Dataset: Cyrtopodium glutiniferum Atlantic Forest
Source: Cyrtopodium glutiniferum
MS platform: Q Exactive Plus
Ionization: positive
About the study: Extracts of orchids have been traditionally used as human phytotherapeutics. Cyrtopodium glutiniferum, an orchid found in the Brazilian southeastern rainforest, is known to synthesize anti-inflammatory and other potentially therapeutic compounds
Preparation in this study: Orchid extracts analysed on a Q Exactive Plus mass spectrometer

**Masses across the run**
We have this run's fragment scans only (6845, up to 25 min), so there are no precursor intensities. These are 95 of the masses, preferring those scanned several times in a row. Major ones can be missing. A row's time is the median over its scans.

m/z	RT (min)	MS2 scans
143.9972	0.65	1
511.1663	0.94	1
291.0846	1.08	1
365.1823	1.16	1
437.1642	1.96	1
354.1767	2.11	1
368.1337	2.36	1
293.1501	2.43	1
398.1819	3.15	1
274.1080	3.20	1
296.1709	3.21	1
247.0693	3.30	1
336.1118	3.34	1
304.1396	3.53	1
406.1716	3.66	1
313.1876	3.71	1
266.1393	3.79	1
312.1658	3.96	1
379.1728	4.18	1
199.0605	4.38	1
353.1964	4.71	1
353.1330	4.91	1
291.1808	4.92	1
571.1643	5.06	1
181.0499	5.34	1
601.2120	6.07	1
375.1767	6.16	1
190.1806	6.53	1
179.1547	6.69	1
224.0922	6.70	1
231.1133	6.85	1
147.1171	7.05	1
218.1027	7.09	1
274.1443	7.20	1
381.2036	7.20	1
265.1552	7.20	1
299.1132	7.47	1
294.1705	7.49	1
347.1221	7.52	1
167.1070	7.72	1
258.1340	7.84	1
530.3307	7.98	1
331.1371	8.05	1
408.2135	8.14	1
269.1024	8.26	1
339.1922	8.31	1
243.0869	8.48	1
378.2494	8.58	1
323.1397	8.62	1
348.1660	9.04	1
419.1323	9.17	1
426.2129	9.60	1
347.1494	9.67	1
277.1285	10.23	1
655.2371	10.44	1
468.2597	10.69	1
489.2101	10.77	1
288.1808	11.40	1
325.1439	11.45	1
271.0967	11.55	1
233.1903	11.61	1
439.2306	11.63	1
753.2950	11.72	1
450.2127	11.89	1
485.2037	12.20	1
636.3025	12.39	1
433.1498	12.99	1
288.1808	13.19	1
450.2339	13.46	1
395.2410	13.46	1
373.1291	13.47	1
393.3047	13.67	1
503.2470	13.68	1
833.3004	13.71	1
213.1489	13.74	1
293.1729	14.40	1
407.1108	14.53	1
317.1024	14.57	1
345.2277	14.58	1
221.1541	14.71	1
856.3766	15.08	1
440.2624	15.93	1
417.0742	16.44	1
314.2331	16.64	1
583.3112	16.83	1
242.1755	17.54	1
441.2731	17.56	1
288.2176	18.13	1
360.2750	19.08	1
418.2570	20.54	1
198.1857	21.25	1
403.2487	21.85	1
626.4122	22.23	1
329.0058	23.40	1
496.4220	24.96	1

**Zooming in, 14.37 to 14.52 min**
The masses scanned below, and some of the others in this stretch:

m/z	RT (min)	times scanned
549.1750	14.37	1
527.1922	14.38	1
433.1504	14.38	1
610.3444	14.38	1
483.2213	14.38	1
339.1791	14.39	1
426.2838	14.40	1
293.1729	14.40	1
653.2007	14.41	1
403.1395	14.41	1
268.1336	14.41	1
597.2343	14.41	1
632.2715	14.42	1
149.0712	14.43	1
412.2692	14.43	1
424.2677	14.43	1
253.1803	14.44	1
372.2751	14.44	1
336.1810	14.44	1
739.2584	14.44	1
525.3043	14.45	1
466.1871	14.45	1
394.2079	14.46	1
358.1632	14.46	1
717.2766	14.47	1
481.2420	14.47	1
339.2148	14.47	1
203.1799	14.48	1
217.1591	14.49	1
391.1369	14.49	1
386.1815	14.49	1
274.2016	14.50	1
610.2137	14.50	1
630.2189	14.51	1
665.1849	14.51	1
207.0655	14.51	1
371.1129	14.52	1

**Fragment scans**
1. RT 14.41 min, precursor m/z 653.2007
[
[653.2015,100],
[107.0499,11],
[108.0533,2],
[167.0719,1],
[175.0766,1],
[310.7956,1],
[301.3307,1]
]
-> Tentatively buddlenol C, COc1cc(C(O)C(CO)Oc2c(OC)cc(C3OCC4C(c5cc(OC)c(O)c(OC)c5)OCC34)cc2OC)ccc1O or a related isomer (C32H38O12, [M+K]+). Likely class: Furanoid lignans. Another ion of the same compound would help confirm this.
Peaks:
- 107.0499: C7H7O+
- 167.0719: C9H11O3+
- 175.0766: C11H11O2+
- 653.2015: C32H38KO12+ (precursor)

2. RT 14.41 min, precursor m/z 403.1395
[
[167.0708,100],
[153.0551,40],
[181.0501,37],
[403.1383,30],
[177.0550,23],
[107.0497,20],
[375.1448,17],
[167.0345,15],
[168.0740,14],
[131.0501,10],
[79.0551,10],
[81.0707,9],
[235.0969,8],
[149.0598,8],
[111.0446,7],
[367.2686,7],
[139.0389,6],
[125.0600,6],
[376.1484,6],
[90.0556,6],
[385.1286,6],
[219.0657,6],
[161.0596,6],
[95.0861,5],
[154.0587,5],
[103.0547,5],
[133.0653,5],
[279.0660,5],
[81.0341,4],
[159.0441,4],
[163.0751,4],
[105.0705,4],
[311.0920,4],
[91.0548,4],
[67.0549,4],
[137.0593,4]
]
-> Ion formula C21H23O8+; adduct and structure open.
Peaks:
- 79.0551: C6H7+
- 81.0341: C5H5O+
- 81.0707: C6H9+
- 91.0548: C7H7+
- 95.0861: C7H11+
- 103.0547: C8H7+
- 105.0705: C8H9+
- 107.0497: C7H7O+
- 111.0446: C6H7O2+
- 125.0600: C7H9O2+
- 131.0501: C9H7O+
- 133.0653: C9H9O+
- 139.0389: C7H7O3+
- 149.0598: C9H9O2+
- 153.0551: C8H9O3+
- 159.0441: C10H7O2+
- 161.0596: C10H9O2+
- 167.0345: C8H7O4+
- 167.0708: C9H11O3+
- 177.0550: C10H9O3+
- 181.0501: C9H9O4+
- 219.0657: C12H11O4+
- 235.0969: C13H15O4+
- 311.0920: C18H15O5+ loss of C3H8O3
- 375.1448: C20H23O7+ loss of CO
- 403.1383: C21H23O8+ (precursor)

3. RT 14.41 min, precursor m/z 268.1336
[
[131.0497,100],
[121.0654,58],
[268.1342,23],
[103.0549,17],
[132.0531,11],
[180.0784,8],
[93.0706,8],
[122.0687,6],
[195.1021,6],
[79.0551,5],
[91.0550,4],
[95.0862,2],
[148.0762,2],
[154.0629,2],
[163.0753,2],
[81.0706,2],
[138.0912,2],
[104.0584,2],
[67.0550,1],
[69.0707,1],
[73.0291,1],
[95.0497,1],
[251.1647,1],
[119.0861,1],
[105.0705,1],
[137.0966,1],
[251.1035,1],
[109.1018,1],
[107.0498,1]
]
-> Ion formula C17H18NO2+; adduct and structure open. Likely class: Cinnamic acids and derivatives.
Peaks:
- 79.0551: C6H7+
- 93.0706: C7H9+
- 103.0549: C8H7+
- 121.0654: C8H9O+
- 131.0497: C9H7O+
- 268.1342: C17H18NO2+ (precursor)

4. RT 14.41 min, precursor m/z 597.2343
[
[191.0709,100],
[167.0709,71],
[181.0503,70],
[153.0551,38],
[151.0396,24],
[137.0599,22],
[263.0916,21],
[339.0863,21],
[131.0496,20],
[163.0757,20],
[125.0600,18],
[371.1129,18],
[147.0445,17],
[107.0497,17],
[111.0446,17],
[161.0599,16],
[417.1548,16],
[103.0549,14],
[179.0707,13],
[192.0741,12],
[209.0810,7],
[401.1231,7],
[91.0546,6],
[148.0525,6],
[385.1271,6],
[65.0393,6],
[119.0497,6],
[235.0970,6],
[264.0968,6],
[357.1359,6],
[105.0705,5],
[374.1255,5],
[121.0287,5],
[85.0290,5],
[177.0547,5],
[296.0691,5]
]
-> Ion formula C32H37O11+; adduct and structure open. Likely class: Furanoid lignans.
Peaks:
- 65.0393: C5H5+
- 85.0290: C4H5O2+
- 91.0546: C7H7+
- 103.0549: C8H7+
- 105.0705: C8H9+
- 107.0497: C7H7O+
- 111.0446: C6H7O2+
- 119.0497: C8H7O+
- 121.0287: C7H5O2+
- 125.0600: C7H9O2+
- 131.0496: C9H7O+
- 137.0599: C8H9O2+
- 147.0445: C9H7O2+
- 151.0396: C8H7O3+
- 153.0551: C8H9O3+
- 161.0599: C10H9O2+
- 163.0757: C10H11O2+
- 167.0709: C9H11O3+
- 177.0547: C10H9O3+
- 179.0707: C10H11O3+
- 181.0503: C9H9O4+
- 191.0709: C11H11O3+
- 209.0810: C11H13O4+
- 235.0970: C13H15O4+
- 357.1359: C20H21O6+

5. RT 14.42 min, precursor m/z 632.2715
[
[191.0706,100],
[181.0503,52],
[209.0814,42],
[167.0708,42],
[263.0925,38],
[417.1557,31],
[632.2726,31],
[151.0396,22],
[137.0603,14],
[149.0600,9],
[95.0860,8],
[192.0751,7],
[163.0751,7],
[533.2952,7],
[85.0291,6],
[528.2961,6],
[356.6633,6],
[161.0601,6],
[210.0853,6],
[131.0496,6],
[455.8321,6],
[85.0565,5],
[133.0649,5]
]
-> Appears at about the same time as scan 1, and the two masses fit one molecule, C32H38O12, as [M+K]+ there and [M+NH4]+ here. Tentatively buddlenol C, COc1cc(C(O)C(CO)Oc2c(OC)cc(C3OCC4C(c5cc(OC)c(O)c(OC)c5)OCC34)cc2OC)ccc1O or a related isomer (C32H38O12, [M+NH4]+). Likely class: Furanoid lignans.
Peaks:
- 85.0291: C4H5O2+
- 95.0860: C7H11+
- 131.0496: C9H7O+
- 133.0649: C9H9O+
- 137.0603: C8H9O2+
- 149.0600: C9H9O2+
- 151.0396: C8H7O3+
- 161.0601: C10H9O2+
- 167.0708: C9H11O3+
- 181.0503: C9H9O4+
- 191.0706: C11H11O3+
- 209.0814: C11H13O4+
- 263.0925: C14H15O5+
- 417.1557: C22H25O8+
- 632.2726: C32H42NO12+ (precursor)

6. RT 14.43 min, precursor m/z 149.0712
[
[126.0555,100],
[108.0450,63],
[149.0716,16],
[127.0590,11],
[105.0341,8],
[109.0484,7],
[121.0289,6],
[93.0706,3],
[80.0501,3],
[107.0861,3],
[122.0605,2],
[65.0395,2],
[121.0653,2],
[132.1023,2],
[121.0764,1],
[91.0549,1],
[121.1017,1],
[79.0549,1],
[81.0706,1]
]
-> Ion formula probably C8H9N2O+. Some main peaks are unassigned, so the spectrum may be mixed.

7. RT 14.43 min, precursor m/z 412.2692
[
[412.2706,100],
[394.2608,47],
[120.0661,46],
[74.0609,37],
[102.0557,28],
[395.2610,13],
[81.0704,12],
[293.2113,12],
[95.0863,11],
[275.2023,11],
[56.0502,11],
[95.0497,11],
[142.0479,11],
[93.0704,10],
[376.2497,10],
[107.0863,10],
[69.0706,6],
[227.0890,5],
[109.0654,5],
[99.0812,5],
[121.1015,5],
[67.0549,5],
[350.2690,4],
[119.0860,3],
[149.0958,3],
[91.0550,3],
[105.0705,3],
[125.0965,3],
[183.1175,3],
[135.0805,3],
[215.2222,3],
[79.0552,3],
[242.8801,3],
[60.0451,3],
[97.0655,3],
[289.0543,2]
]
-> Ion formula C22H38NO6+; adduct and structure open.
Peaks:
- 56.0502: C3H6N+
- 60.0451: C2H6NO+
- 67.0549: C5H7+
- 69.0706: C5H9+
- 74.0609: C3H8NO+
- 79.0552: C6H7+
- 81.0704: C6H9+
- 91.0550: C7H7+
- 93.0704: C7H9+
- 95.0497: C6H7O+
- 95.0863: C7H11+
- 97.0655: C6H9O+
- 99.0812: C6H11O+
- 102.0557: C4H8NO2+
- 105.0705: C8H9+
- 107.0863: C8H11+
- 109.0654: C7H9O+
- 119.0860: C9H11+
- 120.0661: C4H10NO3+
- 121.1015: C9H13+
- 125.0965: C8H13O+
- 135.0805: C9H11O+
- 183.1175: C14H15+
- 275.2023: C18H27O2+
- 376.2497: C22H34NO4+ loss of 2 H2O
- 394.2608: C22H36NO5+ loss of H2O
- 412.2706: C22H38NO6+ (precursor)

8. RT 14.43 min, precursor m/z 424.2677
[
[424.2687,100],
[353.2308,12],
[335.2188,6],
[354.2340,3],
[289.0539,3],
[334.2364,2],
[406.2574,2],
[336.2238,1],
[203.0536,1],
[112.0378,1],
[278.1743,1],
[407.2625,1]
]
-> Ion C21H39NNaO6+, likely [M+Na]+ of C21H39NO6; structure open.
Peaks:
- 112.0378: C3H7NNaO2+
- 203.0536: C6H12NaO6+
- 278.1743: C14H25NNaO3+
- 334.2364: C18H33NNaO3+ loss of C3H6O3
- 353.2308: C18H34NaO5+ loss of C3H5NO
- 406.2574: C21H37NNaO5+ loss of H2O
- 424.2687: C21H39NNaO6+ (precursor)

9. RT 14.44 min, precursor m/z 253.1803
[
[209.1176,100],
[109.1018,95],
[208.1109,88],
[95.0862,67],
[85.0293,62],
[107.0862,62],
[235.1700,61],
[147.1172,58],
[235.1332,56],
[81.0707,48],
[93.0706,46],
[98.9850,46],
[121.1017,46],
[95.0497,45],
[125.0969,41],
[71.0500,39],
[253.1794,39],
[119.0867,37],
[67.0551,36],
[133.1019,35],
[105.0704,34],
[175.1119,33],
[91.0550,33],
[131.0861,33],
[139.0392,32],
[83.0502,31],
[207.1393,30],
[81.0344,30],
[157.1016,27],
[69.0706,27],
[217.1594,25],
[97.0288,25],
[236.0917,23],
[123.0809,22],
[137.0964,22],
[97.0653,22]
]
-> Ion C15H25O3+, likely [M+H]+ of C15H24O3; structure open.
Peaks:
- 67.0551: C5H7+
- 69.0706: C5H9+
- 71.0500: C4H7O+
- 81.0344: C5H5O+
- 81.0707: C6H9+
- 83.0502: C5H7O+
- 85.0293: C4H5O2+
- 91.0550: C7H7+
- 93.0706: C7H9+
- 95.0497: C6H7O+
- 95.0862: C7H11+
- 97.0288: C5H5O2+
- 97.0653: C6H9O+
- 105.0704: C8H9+
- 107.0862: C8H11+
- 109.1018: C8H13+
- 119.0867: C9H11+
- 121.1017: C9H13+
- 123.0809: C8H11O+
- 125.0969: C8H13O+
- 131.0861: C10H11+
- 133.1019: C10H13+
- 137.0964: C9H13O+
- 139.0392: C7H7O3+
- 147.1172: C11H15+
- 157.1016: C12H13+
- 175.1119: C12H15O+
- 207.1393: C13H19O2+ loss of C2H6O
- 209.1176: C12H17O3+ loss of C3H8
- 217.1594: C15H21O+ loss of 2 H2O
- 235.1700: C15H23O2+ loss of H2O
- 253.1794: C15H25O3+ (precursor)

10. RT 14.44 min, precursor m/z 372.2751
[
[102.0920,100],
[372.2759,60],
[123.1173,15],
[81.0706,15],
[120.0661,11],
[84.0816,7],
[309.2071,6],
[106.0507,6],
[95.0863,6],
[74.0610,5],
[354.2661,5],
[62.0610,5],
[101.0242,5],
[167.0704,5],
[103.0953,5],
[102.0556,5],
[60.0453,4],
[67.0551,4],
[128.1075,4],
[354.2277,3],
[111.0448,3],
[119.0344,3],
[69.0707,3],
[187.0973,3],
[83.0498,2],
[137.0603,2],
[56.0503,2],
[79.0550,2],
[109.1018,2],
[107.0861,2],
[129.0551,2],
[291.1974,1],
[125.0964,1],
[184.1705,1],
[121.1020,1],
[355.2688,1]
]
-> Ion formula C20H38NO5+; adduct and structure open.
Peaks:
- 60.0453: C2H6NO+
- 62.0610: C2H8NO+
- 74.0610: C3H8NO+
- 81.0706: C6H9+
- 84.0816: C5H10N+
- 95.0863: C7H11+
- 101.0242: C4H5O3+
- 102.0556: C4H8NO2+
- 102.0920: C5H12NO+
- 106.0507: C3H8NO3+
- 120.0661: C4H10NO3+
- 123.1173: C9H15+
- 167.0704: C9H11O3+
- 309.2071: C18H29O4+
- 354.2661: C20H36NO4+ loss of H2O
- 372.2759: C20H38NO5+ (precursor)

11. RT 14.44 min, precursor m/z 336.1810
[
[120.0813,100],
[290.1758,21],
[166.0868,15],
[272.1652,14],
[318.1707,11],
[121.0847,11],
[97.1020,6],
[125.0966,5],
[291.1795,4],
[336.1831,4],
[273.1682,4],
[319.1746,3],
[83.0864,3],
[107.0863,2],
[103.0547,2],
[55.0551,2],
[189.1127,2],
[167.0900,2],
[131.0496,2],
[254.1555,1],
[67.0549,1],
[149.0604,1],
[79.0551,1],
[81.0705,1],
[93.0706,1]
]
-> Level 3: related to the [M+H]+ ion of 3-hydroxynonanoyl phenylalanine, CCCCCCC(O)CC(=O)NC(Cc1ccccc1)C(=O)O, with +O -H2 (+13.9793 Da). Ion C18H26NO5+, neutral C18H25NO5. The scaffold is a hypothesis.
Peaks:
- 55.0551: C4H7+
- 67.0549: C5H7+
- 79.0551: C6H7+
- 81.0705: C6H9+
- 93.0706: C7H9+
- 97.1020: C7H13+
- 120.0813: C8H10N+
- 125.0966: C8H13O+
- 131.0496: C9H7O+
- 149.0604: C9H9O2+
- 166.0868: C9H12NO2+
- 272.1652: C17H22NO2+ loss of CH2O2 + H2O
- 290.1758: C17H24NO3+ loss of CH2O2
- 318.1707: C18H24NO4+ loss of H2O
- 336.1831: C18H26NO5+ (precursor)

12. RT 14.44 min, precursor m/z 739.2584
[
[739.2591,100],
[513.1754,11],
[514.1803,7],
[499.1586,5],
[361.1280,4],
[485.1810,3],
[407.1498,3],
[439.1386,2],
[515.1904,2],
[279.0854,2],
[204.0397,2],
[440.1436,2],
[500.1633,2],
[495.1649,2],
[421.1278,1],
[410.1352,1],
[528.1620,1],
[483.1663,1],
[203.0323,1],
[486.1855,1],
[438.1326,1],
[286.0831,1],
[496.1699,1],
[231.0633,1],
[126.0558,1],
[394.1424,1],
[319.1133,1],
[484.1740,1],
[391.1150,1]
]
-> Ion C36H44NaO15+, likely [M+Na]+ of C36H44O15; structure open.
Peaks:
- 203.0323: C9H8NaO4+
- 204.0397: C9H9NaO4+•
- 231.0633: C11H12NaO4+
- 279.0854: C12H16NaO6+
- 319.1133: C24H15O+
- 361.1280: C17H22NaO7+
- 421.1278: C22H22NaO7+
- 439.1386: C22H24NaO8+
- 485.1810: C24H30NaO9+
- 495.1649: C25H28NaO9+
- 499.1586: C24H28NaO10+
- 513.1754: C25H30NaO10+
- 515.1904: C25H32NaO10+
- 739.2591: C36H44NaO15+ (precursor)

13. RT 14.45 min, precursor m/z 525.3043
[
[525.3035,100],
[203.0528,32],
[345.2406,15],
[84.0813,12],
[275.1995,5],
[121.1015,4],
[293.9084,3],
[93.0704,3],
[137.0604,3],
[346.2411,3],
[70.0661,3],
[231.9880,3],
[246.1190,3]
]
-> Mass differences fit C6H12O6 to 345.2406. Small ions: 137.0604 C8H9O2+, 121.1015 C9H13+, 93.0704 C7H9+, 84.0813 C5H10N+. No confident formula. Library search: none.

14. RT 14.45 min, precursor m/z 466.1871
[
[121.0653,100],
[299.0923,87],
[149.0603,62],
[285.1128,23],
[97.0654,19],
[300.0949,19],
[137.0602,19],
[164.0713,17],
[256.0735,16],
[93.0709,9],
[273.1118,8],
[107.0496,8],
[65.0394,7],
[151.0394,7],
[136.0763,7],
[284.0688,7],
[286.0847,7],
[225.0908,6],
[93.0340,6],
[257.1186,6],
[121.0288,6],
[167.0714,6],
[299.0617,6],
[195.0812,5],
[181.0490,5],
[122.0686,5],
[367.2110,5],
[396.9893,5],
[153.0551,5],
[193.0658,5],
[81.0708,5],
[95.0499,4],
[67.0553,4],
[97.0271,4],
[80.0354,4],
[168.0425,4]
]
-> Small ions: 167.0714 C9H11O3+, 151.0394 C8H7O3+, 136.0763 C8H10NO+, 121.0653 C8H9O+, 107.0496 C7H7O+, 97.0654 C6H9O+, 93.0709 C7H9+, 93.0340 C6H5O+, 65.0394 C5H5+. No confident formula. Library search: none.

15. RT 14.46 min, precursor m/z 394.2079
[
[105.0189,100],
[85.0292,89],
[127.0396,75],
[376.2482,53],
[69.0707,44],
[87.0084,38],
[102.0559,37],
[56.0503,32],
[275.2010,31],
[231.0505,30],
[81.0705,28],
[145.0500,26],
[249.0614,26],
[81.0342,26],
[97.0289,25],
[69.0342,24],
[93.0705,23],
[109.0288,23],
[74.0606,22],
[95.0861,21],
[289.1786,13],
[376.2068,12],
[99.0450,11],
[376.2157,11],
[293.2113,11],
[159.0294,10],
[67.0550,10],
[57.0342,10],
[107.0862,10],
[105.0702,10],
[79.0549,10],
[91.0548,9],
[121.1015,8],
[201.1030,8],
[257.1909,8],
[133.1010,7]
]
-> Ion formula C17H32NO9+; adduct and structure open.
Peaks:
- 57.0342: C3H5O+
- 67.0550: C5H7+
- 69.0342: C4H5O+
- 69.0707: C5H9+
- 79.0549: C6H7+
- 81.0342: C5H5O+
- 81.0705: C6H9+
- 85.0292: C4H5O2+
- 87.0084: C3H3O3+
- 91.0548: C7H7+
- 93.0705: C7H9+
- 95.0861: C7H11+
- 97.0289: C5H5O2+
- 99.0450: C5H7O2+
- 105.0189: C3H5O4+
- 105.0702: C8H9+
- 107.0862: C8H11+
- 109.0288: C6H5O2+
- 121.1015: C9H13+
- 127.0396: C6H7O3+
- 133.1010: C10H13+
- 145.0500: C6H9O4+
- 159.0294: C6H7O5+
- 249.0614: C9H13O8+

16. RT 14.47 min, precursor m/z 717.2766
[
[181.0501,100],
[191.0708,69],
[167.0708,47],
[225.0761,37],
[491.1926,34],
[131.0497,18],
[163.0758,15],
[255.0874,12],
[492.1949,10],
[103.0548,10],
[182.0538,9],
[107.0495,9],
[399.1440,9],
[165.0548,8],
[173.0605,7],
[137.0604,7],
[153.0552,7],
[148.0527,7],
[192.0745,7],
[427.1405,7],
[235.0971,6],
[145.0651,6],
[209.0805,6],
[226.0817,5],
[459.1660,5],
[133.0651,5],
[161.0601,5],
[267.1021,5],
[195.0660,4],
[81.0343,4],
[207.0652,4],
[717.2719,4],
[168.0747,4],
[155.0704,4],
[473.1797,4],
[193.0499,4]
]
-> Comes out with scan 12, and together they fit one molecule, C36H44O15, as [M+Na]+ there and [M+H]+ here. That would make the ion C36H45O15+.
Peaks:
- 81.0343: C5H5O+
- 103.0548: C8H7+
- 107.0495: C7H7O+
- 131.0497: C9H7O+
- 133.0651: C9H9O+
- 137.0604: C8H9O2+
- 145.0651: C10H9O+
- 153.0552: C8H9O3+
- 155.0704: C8H11O3+
- 161.0601: C10H9O2+
- 163.0758: C10H11O2+
- 165.0548: C9H9O3+
- 167.0708: C9H11O3+
- 173.0605: C11H9O2+
- 181.0501: C9H9O4+
- 191.0708: C11H11O3+
- 195.0660: C10H11O4+
- 225.0761: C11H13O5+
- 235.0971: C13H15O4+
- 255.0874: C12H15O6+
- 267.1021: C17H15O3+
- 427.1405: C23H23O8+
- 459.1660: C24H27O9+
- 491.1926: C25H31O10+
- 717.2719: C36H45O15+ (precursor)

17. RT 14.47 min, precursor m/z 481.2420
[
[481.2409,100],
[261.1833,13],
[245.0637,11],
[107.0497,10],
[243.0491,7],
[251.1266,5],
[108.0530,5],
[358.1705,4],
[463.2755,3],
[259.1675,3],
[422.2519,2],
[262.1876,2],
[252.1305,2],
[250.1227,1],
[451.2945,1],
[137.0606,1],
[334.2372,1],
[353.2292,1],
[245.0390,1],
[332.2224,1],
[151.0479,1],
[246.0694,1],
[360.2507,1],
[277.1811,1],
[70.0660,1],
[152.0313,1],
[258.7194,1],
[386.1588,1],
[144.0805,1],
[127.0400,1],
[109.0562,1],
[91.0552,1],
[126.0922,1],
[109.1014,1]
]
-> Ion C23H38NaO9+, likely [M+Na]+ of C23H38O9; structure open.
Peaks:
- 91.0552: C7H7+
- 107.0497: C7H7O+
- 109.1014: C8H13+
- 127.0400: C6H7O3+
- 137.0606: C8H9O2+
- 243.0491: C8H12NaO7+
- 245.0637: C8H14NaO7+
- 251.1266: C12H20NaO4+
- 259.1675: C15H24NaO2+
- 261.1833: C15H26NaO2+
- 277.1811: C17H25O3+
- 481.2409: C23H38NaO9+ (precursor)

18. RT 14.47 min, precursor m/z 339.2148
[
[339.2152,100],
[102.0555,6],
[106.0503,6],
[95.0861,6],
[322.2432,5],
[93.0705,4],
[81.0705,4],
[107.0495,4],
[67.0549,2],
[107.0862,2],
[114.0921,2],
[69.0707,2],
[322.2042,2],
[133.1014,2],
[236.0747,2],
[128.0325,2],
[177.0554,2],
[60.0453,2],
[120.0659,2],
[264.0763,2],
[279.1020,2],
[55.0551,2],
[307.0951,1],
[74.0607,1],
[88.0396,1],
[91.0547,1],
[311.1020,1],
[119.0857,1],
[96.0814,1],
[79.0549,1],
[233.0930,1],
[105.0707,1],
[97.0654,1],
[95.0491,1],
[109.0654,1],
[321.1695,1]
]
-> Small ions: 133.1014 C10H13+, 120.0659 C4H10NO3+, 119.0857 C9H11+, 114.0921 C6H12NO+, 109.0654 C7H9O+, 107.0862 C8H11+, 107.0495 C7H7O+, 106.0503 C3H8NO3+, 105.0707 C8H9+, 102.0555 C4H8NO2+, 97.0654 C6H9O+, 96.0814 C6H10N+, 95.0861 C7H11+, 95.0491 C6H7O+, 93.0705 C7H9+, 91.0547 C7H7+, 88.0396 C3H6NO2+, 81.0705 C6H9+, 79.0549 C6H7+, 74.0607 C3H8NO+, 69.0707 C5H9+, 67.0549 C5H7+. No confident formula. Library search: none.

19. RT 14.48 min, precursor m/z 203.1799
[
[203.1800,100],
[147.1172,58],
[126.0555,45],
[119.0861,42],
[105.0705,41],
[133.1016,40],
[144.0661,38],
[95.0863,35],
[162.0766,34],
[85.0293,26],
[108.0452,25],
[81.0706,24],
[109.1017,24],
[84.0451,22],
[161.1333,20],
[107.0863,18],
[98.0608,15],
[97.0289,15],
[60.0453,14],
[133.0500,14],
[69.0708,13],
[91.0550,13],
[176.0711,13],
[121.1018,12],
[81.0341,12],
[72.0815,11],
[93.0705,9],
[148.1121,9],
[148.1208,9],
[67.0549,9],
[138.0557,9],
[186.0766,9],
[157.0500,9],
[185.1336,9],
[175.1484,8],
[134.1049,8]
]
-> Ion formula C15H23+; adduct and structure open.

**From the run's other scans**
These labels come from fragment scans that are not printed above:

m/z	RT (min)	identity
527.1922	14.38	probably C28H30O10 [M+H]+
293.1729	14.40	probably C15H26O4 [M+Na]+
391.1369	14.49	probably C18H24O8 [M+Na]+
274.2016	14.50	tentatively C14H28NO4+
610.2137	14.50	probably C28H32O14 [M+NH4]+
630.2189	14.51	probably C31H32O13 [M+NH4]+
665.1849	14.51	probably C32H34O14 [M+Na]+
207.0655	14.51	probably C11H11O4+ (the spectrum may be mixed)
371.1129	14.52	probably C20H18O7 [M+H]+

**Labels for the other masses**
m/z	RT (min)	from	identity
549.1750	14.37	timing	probably [M+Na]+ of the molecule that gives 527.1922 (C28H30O10)
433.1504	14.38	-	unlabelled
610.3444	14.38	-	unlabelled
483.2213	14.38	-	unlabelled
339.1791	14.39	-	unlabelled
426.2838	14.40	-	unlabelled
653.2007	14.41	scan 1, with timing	probably [M+K]+ of the molecule that gives 632.2715 (tentatively buddlenol C or an isomer)
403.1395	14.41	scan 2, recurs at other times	C21H23O8+ (perhaps background, or a peak's tail)
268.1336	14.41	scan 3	C17H18NO2+
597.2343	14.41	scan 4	C32H37O11+
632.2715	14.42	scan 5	tentatively buddlenol C or an isomer, C32H38O12 [M+NH4]+
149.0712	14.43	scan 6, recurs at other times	tentatively C8H9N2O+ (the spectrum may be mixed) (perhaps background, or a peak's tail)
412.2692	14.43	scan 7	C22H38NO6+
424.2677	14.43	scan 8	probably C21H39NO6 [M+Na]+
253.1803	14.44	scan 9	probably C15H24O3 [M+H]+
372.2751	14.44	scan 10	C20H38NO5+
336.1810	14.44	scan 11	probably C18H25NO5 [M+H]+
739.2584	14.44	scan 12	probably C36H44O15 [M+Na]+
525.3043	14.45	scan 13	unlabelled
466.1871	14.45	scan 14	unlabelled
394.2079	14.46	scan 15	C17H32NO9+
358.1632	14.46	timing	probably [M+Na]+ of the molecule that gives 336.1810 (C18H25NO5)
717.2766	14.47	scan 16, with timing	probably [M+H]+ of the molecule that gives 739.2584 (C36H44O15)
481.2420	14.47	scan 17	probably C23H38O9 [M+Na]+
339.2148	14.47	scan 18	unlabelled
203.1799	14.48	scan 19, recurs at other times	probably C15H23+ (perhaps background, or a peak's tail)
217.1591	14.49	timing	probably [M+H-2H2O]+ of the molecule that gives 253.1803 (C15H24O3)
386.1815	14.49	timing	probably [M+NH4]+ of the molecule that gives 391.1369 (C18H24O8)

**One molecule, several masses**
- At 14.38 min, 2 masses probably come from one molecule, C28H30O10: 527.1922 [M+H]+ and 549.1750 [M+Na]+.
- At 14.42 min, 2 masses probably come from one molecule, tentatively buddlenol C or an isomer (C32H38O12): 632.2715 [M+NH4]+ and 653.2007 [M+K]+.
- At 14.44 min, 2 masses probably come from one molecule, C15H24O3: 253.1803 [M+H]+ and 217.1591 [M+H-2H2O]+.
- At 14.44 min, 2 masses probably come from one molecule, C18H25NO5: 336.1810 [M+H]+ and 358.1632 [M+Na]+.
- At 14.44 min, 2 masses probably come from one molecule, C36H44O15: 739.2584 [M+Na]+ and 717.2766 [M+H]+.
- At 14.49 min, 2 masses probably come from one molecule, C18H24O8: 391.1369 [M+Na]+ and 386.1815 [M+NH4]+.